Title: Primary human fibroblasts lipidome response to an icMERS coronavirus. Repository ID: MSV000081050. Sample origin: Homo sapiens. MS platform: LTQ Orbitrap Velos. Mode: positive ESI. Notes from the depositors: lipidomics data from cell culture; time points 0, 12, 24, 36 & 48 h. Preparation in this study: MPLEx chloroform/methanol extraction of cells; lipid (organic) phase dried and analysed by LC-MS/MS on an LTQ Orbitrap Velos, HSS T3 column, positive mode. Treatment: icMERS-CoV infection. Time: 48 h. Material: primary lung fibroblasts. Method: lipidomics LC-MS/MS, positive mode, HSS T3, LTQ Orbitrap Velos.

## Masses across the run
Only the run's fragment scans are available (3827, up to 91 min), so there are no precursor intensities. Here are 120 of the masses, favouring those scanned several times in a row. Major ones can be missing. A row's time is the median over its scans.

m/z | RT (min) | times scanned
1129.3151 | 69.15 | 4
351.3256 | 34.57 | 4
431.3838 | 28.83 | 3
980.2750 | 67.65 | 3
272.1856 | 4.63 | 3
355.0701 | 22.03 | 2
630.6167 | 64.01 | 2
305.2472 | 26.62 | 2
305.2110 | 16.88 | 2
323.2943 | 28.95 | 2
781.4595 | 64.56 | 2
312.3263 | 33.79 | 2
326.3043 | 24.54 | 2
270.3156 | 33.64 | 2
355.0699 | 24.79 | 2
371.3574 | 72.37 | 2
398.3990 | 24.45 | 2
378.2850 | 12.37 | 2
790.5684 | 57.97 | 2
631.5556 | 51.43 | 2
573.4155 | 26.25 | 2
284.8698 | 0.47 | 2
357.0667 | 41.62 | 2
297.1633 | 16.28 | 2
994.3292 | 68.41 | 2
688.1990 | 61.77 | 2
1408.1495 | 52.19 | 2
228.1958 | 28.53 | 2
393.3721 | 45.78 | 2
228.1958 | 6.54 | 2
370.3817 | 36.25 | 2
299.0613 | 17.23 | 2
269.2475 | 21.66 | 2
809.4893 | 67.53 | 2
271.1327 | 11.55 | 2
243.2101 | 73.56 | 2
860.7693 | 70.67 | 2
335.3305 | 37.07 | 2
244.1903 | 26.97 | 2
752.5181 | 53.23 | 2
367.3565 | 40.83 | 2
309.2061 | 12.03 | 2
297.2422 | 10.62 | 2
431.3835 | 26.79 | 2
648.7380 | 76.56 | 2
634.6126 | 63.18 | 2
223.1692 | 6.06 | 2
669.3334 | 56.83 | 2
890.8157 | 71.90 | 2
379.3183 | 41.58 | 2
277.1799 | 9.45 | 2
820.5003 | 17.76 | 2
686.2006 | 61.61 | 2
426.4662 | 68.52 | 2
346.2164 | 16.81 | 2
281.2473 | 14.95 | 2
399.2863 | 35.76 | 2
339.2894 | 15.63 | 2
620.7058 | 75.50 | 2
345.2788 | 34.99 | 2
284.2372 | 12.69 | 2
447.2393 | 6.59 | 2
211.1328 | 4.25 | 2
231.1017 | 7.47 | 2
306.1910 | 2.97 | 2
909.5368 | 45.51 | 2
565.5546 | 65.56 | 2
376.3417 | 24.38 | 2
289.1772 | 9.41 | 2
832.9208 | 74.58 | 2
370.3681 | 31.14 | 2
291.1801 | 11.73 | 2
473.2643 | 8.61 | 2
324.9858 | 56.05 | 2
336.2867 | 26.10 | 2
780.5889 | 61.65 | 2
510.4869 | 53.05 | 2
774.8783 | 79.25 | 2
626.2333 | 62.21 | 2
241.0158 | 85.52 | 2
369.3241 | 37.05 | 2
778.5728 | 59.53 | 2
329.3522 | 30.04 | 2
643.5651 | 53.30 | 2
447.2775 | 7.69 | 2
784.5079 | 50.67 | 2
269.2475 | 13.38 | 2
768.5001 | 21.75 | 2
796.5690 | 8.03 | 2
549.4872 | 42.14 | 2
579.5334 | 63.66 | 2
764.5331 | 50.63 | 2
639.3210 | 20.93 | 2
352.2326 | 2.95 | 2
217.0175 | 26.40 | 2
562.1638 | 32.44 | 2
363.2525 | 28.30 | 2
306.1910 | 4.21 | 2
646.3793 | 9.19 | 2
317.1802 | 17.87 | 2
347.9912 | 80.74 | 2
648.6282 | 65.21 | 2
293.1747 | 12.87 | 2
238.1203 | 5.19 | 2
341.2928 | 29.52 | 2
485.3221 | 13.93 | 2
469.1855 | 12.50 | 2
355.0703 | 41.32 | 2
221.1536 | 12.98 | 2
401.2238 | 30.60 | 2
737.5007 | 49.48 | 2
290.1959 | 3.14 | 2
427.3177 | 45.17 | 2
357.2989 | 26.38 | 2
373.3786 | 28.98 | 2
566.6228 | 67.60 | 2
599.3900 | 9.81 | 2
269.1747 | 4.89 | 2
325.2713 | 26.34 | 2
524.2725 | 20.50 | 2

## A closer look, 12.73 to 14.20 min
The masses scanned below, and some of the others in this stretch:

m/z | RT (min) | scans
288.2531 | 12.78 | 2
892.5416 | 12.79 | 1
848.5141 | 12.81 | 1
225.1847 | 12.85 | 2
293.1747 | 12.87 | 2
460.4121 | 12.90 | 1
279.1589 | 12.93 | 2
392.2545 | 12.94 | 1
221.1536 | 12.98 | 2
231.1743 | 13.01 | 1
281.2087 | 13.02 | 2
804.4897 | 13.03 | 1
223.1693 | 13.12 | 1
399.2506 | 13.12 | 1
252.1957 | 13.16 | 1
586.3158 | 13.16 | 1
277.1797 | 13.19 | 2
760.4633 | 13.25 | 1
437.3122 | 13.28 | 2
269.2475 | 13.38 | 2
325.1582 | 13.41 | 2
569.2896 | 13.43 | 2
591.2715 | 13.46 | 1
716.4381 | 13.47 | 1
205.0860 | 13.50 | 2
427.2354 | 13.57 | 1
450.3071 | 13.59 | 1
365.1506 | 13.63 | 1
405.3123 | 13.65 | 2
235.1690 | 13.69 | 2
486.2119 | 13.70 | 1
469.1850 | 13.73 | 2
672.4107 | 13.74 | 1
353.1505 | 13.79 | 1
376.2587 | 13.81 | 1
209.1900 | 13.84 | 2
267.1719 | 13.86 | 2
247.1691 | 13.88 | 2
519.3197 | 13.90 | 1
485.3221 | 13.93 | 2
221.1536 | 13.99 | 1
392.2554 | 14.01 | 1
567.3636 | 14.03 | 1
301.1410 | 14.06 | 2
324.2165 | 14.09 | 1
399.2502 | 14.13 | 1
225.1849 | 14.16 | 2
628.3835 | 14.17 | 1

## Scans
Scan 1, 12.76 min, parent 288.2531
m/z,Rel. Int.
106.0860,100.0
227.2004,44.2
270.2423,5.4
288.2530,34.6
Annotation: Tentatively Lauryl diethanolamide, CCCCCCCCCCCC(=O)N(CCO)CCO or a related isomer (C16H33NO3, [M+H]+). Confidence 0.67. Class: Fatty Acyls.
Peak formulas, by exact mass: 106.0860: C4H12NO2+; 227.2004: C14H27O2+ (C2H7NO lost); 270.2423: C16H32NO2+ (H2O lost); 288.2530: C16H34NO3+ precursor

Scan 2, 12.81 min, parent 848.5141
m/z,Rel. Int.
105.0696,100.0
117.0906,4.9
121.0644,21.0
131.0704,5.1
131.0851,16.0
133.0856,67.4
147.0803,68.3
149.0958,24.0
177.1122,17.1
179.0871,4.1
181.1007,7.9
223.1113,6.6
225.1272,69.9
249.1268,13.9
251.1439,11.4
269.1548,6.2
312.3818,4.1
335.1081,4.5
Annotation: Small ions: 149.0958 C10H13O+, 133.0856 C6H13O3+, 131.0851 C10H11+, 131.0704 C6H11O3+, 105.0696 C8H9+.

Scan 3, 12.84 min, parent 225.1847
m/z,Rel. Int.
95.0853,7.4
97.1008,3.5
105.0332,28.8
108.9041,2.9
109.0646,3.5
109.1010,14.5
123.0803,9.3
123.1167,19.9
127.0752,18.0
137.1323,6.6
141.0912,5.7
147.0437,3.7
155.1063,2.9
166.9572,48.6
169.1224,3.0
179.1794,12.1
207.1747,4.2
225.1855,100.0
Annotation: C14H25O2+; most likely C14H24O2 as [M+H]+. No structure assigned. Confidence 0.96.
Peak formulas, by exact mass: 95.0853: C7H11+; 97.1008: C7H13+; 109.0646: C7H9O+; 109.1010: C8H13+; 123.0803: C8H11O+; 123.1167: C9H15+; 127.0752: C7H11O2+ (C7H14 lost); 137.1323: C10H17+ (C4H8O2 lost); 141.0912: C8H13O2+ (C6H12 lost); 155.1063: C9H15O2+ (C5H10 lost); 169.1224: C10H17O2+ (C4H8 lost); 179.1794: C13H23+ (CH2O2 lost); 207.1747: C14H23O+ (H2O lost); 225.1855: C14H25O2+ precursor

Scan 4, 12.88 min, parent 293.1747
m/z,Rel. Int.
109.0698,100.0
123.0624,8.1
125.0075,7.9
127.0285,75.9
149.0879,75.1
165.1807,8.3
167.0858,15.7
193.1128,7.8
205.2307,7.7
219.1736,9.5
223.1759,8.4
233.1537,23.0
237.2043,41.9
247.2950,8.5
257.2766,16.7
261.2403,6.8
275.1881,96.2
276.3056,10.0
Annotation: Composition C17H25O4+; not identified further. A better scan would help confirm this. Much of the strong signal is not assigned to this ion.

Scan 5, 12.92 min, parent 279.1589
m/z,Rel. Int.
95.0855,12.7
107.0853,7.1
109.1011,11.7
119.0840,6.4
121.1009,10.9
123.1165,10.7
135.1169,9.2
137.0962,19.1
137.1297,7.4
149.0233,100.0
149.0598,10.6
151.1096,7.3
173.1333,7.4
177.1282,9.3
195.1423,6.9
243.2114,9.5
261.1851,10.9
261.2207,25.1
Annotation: C16H23O4+; most likely C16H22O4 as [M+H]+. No structure assigned. Confidence 0.95. Class: Benzene and substituted derivatives.
Peak formulas, by exact mass: 95.0855: C7H11+; 107.0853: C8H11+; 109.1011: C8H13+; 121.1009: C9H13+; 123.1165: C9H15+; 135.1169: C10H15+; 137.0962: C9H13O+; 149.0233: C8H5O3+; 149.0598: C9H9O2+

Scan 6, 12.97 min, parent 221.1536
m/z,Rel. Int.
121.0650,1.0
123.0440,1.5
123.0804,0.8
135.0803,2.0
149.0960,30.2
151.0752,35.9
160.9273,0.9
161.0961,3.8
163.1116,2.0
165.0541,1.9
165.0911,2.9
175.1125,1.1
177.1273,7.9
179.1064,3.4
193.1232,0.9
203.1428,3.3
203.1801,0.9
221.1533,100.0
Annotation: Composition C14H21O2+; not identified further. Confidence 1.00.
Peak formulas, by exact mass: 123.0440: C7H7O2+ (C7H14 lost); 135.0803: C9H11O+ (C5H10O lost); 149.0960: C10H13O+ (C4H8O lost); 151.0752: C9H11O2+ (C5H10 lost); 161.0961: C11H13O+ (C3H8O lost); 163.1116: C11H15O+ (C3H6O lost); 165.0911: C10H13O2+ (C4H8 lost); 177.1273: C12H17O+ (C2H4O lost); 179.1064: C11H15O2+ (C3H6 lost); 203.1428: C14H19O+ (H2O lost); 221.1533: C14H21O2+ precursor

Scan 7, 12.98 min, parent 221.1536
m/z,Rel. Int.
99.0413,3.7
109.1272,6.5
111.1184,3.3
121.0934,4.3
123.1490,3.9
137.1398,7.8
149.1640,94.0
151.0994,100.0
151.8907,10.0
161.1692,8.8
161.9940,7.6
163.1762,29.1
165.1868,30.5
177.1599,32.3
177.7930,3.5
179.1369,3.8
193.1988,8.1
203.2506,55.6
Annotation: Composition C14H21O2+; not identified further. A better scan would help confirm this. Much of the strong signal is not assigned to this ion.

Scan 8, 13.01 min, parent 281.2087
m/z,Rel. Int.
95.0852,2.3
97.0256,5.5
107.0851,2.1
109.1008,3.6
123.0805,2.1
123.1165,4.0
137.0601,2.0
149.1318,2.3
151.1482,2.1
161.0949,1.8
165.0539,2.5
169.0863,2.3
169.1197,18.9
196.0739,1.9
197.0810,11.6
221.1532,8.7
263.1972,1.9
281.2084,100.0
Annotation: Small ions: 149.1318 C11H17+.

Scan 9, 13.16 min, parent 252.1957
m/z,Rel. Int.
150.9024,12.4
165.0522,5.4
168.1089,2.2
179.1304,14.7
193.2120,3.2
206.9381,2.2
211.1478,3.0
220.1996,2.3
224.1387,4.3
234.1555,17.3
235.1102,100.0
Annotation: Best ion formula, uncertain: C15H26NO2+. Much of the strong signal is not assigned to this ion.

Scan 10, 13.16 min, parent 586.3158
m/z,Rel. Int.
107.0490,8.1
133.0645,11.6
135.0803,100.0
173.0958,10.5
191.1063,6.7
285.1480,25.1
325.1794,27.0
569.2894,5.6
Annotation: C36H44NO6+; most likely C36H40O6 as [M+NH4]+. No structure assigned. Confidence 0.95. Class: Benzene and substituted derivatives.
Peak formulas, by exact mass: 107.0490: C7H7O+; 133.0645: C9H9O+; 135.0803: C9H11O+; 173.0958: C12H13O+; 191.1063: C12H15O2+; 285.1480: C18H21O3+; 325.1794: C21H25O3+; 569.2894: C36H41O6+ (NH3 lost)
Candidates for C36H40O6 [M+NH4]+, with the chance of each: CC(C)(c1ccc(O)cc1)c1ccc(OCC(O)COc2ccc(C(C)(C)c3ccc(OCC4CO4)cc3)cc2)cc1 (39%); CC1(C)c2ccc(cc2)OCC(O)COc2ccc(cc2)C(C)(C)c2ccc(cc2)OCC(O)COc2ccc1cc2 (32%); something else (29%)

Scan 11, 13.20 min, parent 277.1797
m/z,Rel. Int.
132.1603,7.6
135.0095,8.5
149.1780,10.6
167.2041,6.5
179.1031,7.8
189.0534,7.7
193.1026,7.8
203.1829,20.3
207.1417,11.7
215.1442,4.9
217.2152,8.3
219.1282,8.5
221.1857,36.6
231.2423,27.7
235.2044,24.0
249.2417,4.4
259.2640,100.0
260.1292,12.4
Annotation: Composition C17H25O3+; not identified further. A better scan would help confirm this. Much of the strong signal is not assigned to this ion.

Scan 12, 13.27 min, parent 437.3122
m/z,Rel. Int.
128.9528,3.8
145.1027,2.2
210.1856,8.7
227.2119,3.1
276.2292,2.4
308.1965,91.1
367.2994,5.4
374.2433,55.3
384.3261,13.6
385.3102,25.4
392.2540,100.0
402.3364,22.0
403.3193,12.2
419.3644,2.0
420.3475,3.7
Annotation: Best ion formula, uncertain: C23H41N4O4+. Confidence 0.54.
Peak formulas, by exact mass: 210.1856: C13H24NO+; 308.1965: C16H26N3O3+; 374.2433: C21H32N3O3+; 392.2540: C21H34N3O4+ (C2H7N lost)

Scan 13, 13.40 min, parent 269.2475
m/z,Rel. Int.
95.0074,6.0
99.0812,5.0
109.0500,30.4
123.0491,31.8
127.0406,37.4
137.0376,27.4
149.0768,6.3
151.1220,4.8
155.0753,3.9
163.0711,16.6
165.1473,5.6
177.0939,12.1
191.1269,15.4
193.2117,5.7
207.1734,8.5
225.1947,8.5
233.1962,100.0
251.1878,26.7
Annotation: Composition C17H33O2+; not identified further. A better scan would help confirm this. Much of the strong signal is not assigned to this ion.

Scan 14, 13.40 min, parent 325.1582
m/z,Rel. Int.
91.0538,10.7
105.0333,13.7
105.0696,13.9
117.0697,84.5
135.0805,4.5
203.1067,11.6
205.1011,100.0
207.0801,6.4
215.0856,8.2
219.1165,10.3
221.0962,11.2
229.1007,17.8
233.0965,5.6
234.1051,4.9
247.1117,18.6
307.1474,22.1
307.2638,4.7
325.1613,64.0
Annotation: Neutral losses: H2O to 307.1474, C6H6 to 247.1117. Ranked ion formulas (unconfirmed): C24H21O+ 0.88; C16H25N2O3S+ 0.08. Under C24H21O+: assigned ions: 307.1474 C24H19+, 247.1117 C18H15O+, 233.0965 C17H13O+, 229.1007 C18H13+, 221.0962 C16H13O+, 219.1165 C17H15+, 215.0856 C17H11+, 207.0801 C15H11O+, 205.1011 C16H13+, 135.0805 C9H11O+, 117.0697 C9H9+, 105.0696 C8H9+, 105.0333 C7H5O+, 91.0538 C7H7+.

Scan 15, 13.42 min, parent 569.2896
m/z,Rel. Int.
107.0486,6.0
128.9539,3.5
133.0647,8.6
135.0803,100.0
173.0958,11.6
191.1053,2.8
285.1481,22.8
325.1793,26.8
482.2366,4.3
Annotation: Tentatively CC(C)(c1ccc(O)cc1)c1ccc(OCC(O)COc2ccc(C(C)(C)c3ccc(OCC4CO4)cc3)cc2)cc1 or a related isomer (C36H40O6, [M+H]+). Confidence 0.51. Class: Benzene and substituted derivatives.
Peak formulas, by exact mass: 107.0486: C7H7O+; 133.0647: C9H9O+; 135.0803: C9H11O+; 173.0958: C12H13O+; 285.1481: C18H21O3+; 325.1793: C21H25O3+

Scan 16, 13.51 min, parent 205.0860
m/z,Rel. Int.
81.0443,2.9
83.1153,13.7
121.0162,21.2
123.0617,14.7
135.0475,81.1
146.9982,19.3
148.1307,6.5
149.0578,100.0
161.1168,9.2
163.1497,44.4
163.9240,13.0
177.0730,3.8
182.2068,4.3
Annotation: Best ion formula, uncertain: C12H13O3+. A better scan would help confirm this. Much of the strong signal is not assigned to this ion.

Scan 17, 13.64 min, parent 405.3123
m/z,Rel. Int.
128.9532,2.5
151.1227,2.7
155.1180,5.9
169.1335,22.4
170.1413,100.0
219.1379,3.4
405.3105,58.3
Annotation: Small ions: 169.1335 C9H17N2O+, 155.1180 C8H15N2O+. Ranked ion formulas (unconfirmed): C24H41N2O3+ 0.36.

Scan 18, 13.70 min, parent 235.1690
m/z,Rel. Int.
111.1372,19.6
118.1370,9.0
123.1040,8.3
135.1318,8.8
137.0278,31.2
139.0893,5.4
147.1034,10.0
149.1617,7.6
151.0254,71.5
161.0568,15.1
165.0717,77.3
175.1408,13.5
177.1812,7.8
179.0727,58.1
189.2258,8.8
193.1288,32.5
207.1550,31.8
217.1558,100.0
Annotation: Best ion formula, uncertain: C15H23O2+. Much of the strong signal is not assigned to this ion.

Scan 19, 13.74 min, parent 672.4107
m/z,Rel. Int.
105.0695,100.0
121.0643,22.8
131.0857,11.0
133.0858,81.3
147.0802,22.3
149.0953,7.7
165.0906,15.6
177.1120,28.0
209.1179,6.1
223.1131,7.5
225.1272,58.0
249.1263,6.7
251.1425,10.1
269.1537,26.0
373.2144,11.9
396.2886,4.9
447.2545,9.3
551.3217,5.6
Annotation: C38H58NO9+; most likely C38H54O9 as [M+NH4]+. No structure assigned. Confidence 0.74.
Peak formulas, by exact mass: 105.0695: C8H9+; 121.0643: C8H9O+; 131.0857: C10H11+; 147.0802: C10H11O+; 149.0953: C10H13O+; 165.0906: C10H13O2+; 209.1179: C12H17O3+; 225.1272: C16H17O+; 249.1263: C18H17O+; 251.1425: C18H19O+; 269.1537: C18H21O2+; 396.2886: C26H38NO2+; 551.3217: C30H47O9+
Candidates for C38H54O9 [M+NH4]+, with the chance of each: CC(OCCOCCOCCOCCOCCOCCOCCOCCOc1ccc(C(C)c2ccccc2)cc1)c1ccccc1 (in silico) (15%); something else (85%)

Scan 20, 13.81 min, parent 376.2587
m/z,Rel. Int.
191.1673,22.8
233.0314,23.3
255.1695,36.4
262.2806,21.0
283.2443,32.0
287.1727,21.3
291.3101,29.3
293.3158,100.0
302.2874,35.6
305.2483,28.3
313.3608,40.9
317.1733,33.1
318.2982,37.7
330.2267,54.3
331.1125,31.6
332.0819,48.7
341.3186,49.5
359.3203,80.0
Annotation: No annotation.

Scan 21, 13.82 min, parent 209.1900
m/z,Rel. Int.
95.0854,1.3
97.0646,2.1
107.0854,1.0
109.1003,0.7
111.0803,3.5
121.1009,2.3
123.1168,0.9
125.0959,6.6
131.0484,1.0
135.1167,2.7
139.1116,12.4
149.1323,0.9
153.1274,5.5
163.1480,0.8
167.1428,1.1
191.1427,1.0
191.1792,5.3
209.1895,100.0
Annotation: Composition C14H25O+; not identified further. Confidence 1.00.
Peak formulas, by exact mass: 95.0854: C7H11+; 97.0646: C6H9O+; 107.0854: C8H11+; 109.1003: C8H13+; 111.0803: C7H11O+ (C7H14 lost); 121.1009: C9H13+ (C5H12O lost); 123.1168: C9H15+ (C5H10O lost); 125.0959: C8H13O+ (C6H12 lost); 135.1167: C10H15+ (C4H10O lost); 139.1116: C9H15O+ (C5H10 lost); 149.1323: C11H17+ (C3H8O lost); 153.1274: C10H17O+ (C4H8 lost); 163.1480: C12H19+ (C2H6O lost); 167.1428: C11H19O+ (C3H6 lost); 191.1792: C14H23+ (H2O lost); 209.1895: C14H25O+ precursor

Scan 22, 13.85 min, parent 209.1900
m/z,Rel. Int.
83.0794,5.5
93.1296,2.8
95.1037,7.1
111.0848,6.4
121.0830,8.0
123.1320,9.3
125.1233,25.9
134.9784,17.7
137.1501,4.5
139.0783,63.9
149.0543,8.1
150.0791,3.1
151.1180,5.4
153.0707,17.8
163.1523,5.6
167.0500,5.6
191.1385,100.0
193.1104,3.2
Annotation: Composition C14H25O+; not identified further. A better scan would help confirm this. Much of the strong signal is not assigned to this ion.

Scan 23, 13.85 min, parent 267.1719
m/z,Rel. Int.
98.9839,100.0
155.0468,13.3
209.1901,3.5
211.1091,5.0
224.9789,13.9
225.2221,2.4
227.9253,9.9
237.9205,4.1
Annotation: Likely Tributyl phosphate, CCCCOP(=O)(OCCCC)OCCCC (C12H27O4P, [M+H]+). Confidence 0.88. Class: Organic phosphoric acids and derivatives.
Peak formulas, by exact mass: 98.9839: H4O4P+; 155.0468: C4H12O4P+; 211.1091: C8H20O4P+ (piece *OP(=O)(OCCCC)OCCCC)
Candidates for C12H27O4P [M+H]+, with the chance of each: Tributyl phosphate, CCCCOP(=O)(OCCCC)OCCCC (88%); something else (12%)

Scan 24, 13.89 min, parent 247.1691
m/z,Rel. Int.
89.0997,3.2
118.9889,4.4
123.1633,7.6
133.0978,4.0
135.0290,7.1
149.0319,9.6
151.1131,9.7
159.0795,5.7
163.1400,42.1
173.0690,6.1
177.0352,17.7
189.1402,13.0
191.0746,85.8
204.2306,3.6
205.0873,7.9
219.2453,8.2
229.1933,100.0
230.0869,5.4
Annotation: Composition C16H23O2+; not identified further. A better scan would help confirm this. Much of the strong signal is not assigned to this ion.

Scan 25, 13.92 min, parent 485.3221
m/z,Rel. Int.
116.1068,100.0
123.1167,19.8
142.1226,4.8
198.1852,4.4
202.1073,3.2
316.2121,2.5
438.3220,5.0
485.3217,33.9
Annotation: Best ion formula, uncertain: C25H45N2O7+. Confidence 0.76.
Peak formulas, by exact mass: 116.1068: C6H14NO+; 123.1167: C9H15+; 142.1226: C8H16NO+; 198.1852: C12H24NO+; 485.3217: C25H45N2O7+ precursor

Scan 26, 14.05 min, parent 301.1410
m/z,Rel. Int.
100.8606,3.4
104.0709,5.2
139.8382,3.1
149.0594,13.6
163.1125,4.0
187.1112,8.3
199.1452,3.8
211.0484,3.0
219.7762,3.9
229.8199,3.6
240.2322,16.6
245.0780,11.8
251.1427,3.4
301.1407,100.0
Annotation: Best ion formula, uncertain: C16H22NaO4+.

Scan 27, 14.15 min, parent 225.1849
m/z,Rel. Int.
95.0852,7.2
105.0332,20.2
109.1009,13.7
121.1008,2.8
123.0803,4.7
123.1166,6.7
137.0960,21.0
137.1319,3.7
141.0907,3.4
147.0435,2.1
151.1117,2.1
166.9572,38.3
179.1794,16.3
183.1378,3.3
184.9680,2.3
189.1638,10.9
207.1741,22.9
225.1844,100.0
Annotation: C14H25O2+; most likely C14H24O2 as [M+H]+. No structure assigned. Confidence 0.95.
Peak formulas, by exact mass: 95.0852: C7H11+; 109.1009: C8H13+; 121.1008: C9H13+; 123.0803: C8H11O+; 123.1166: C9H15+; 137.0960: C9H13O+ (C5H12O lost); 137.1319: C10H17+ (C4H8O2 lost); 141.0907: C8H13O2+ (C6H12 lost); 151.1117: C10H15O+ (C4H10O lost); 179.1794: C13H23+ (CH2O2 lost); 183.1378: C11H19O2+ (C3H6 lost); 189.1638: C14H21+ (2 H2O lost); 207.1741: C14H23O+ (H2O lost); 225.1844: C14H25O2+ precursor

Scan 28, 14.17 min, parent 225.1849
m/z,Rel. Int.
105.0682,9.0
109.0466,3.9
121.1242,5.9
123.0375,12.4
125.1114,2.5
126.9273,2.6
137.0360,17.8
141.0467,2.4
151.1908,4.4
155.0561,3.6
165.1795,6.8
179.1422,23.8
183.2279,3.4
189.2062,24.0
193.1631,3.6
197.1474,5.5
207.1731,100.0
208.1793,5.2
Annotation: Composition C14H25O2+; not identified further. Confidence 0.94.
Peak formulas, by exact mass: 179.1422: C12H19O+ (C2H6O lost); 207.1731: C14H23O+ (H2O lost)

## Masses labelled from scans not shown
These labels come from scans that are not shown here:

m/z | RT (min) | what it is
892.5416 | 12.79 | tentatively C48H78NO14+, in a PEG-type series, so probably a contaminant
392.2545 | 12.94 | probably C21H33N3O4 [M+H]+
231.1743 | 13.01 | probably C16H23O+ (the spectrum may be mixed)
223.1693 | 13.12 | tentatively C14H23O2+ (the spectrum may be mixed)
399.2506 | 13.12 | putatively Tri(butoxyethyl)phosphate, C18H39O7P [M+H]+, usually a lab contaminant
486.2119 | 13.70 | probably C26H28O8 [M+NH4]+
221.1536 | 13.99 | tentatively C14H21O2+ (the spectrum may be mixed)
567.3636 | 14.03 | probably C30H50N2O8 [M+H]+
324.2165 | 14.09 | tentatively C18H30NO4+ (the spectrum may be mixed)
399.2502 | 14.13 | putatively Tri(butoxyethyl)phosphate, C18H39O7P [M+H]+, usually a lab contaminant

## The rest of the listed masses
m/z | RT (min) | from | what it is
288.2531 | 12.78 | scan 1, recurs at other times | tentatively Lauryl diethanolamide or an isomer, C16H33NO3 [M+H]+, usually a lab contaminant (perhaps background, or a peak's tail)
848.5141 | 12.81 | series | likely an ethoxylated polymer, in a series with steps of C2H4O
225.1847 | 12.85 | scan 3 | probably C14H24O2 [M+H]+
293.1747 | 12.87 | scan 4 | probably C17H25O4+ (the spectrum may be mixed)
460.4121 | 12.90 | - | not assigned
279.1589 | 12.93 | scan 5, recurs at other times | probably C16H22O4 [M+H]+ (perhaps background, or a peak's tail)
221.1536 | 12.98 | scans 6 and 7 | C14H21O2+
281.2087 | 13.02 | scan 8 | not assigned
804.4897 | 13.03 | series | likely an ethoxylated polymer, in a series with steps of C2H4O
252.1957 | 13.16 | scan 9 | tentatively C15H26NO2+ (the spectrum may be mixed)
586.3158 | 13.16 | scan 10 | probably C36H40O6 [M+NH4]+
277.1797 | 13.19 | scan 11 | probably C17H25O3+ (the spectrum may be mixed)
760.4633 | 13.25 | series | likely an ethoxylated polymer, in a series with steps of C2H4O
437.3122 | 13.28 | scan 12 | tentatively C23H41N4O4+
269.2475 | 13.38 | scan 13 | probably C17H33O2+ (the spectrum may be mixed)
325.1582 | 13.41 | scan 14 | not assigned
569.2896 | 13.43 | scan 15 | tentatively CC(C)(c1ccc(O)cc1)c1ccc(OCC(O)COc2ccc(C(C)(C)c3ccc(OCC4CO4)cc3)cc2)cc1 or an isomer, C36H40O6 [M+H]+, usually a lab contaminant
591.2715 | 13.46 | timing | probably [M+Na]+ of the molecule that gives 569.2896 (C36H40O6), usually a lab contaminant
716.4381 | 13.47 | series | likely an ethoxylated polymer, in a series with steps of C2H4O
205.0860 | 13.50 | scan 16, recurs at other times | tentatively C12H13O3+ (the spectrum may be mixed) (perhaps background, or a peak's tail)
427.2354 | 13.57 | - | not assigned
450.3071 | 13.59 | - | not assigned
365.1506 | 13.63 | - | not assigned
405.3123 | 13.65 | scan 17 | not assigned
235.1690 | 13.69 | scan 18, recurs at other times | tentatively C15H23O2+ (the spectrum may be mixed) (perhaps background, or a peak's tail)
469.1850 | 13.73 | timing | probably [M+H]+ of the molecule that gives 486.2119 (C26H28O8)
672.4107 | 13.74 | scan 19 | probably C38H54O9 [M+NH4]+, in a PEG-type series, so probably a contaminant
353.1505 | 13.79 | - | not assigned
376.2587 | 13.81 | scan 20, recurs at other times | not assigned (perhaps background, or a peak's tail)
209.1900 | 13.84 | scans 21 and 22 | C14H25O+
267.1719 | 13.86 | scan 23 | likely Tributyl phosphate, C12H27O4P [M+H]+, usually a lab contaminant
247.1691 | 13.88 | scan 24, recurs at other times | probably C16H23O2+ (the spectrum may be mixed) (perhaps background, or a peak's tail)
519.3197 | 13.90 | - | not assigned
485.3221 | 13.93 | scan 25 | tentatively C25H45N2O7+
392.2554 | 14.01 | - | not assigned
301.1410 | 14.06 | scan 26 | tentatively C16H22NaO4+
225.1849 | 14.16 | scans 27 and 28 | probably C14H24O2 [M+H]+
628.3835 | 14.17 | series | likely an ethoxylated polymer, in a series with steps of C2H4O

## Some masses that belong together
- At 13.43 min, 2 masses probably come from one molecule, tentatively CC(C)(c1ccc(O)cc1)c1ccc(OCC(O)COc2ccc(C(C)(C)c3ccc(OCC4CO4)cc3)cc2)cc1 or an isomer (C36H40O6), usually a lab contaminant: 569.2896 [M+H]+ and 591.2715 [M+Na]+.
- At 13.70 min, 2 masses probably come from one molecule, C26H28O8: 486.2119 [M+NH4]+ and 469.1850 [M+H]+.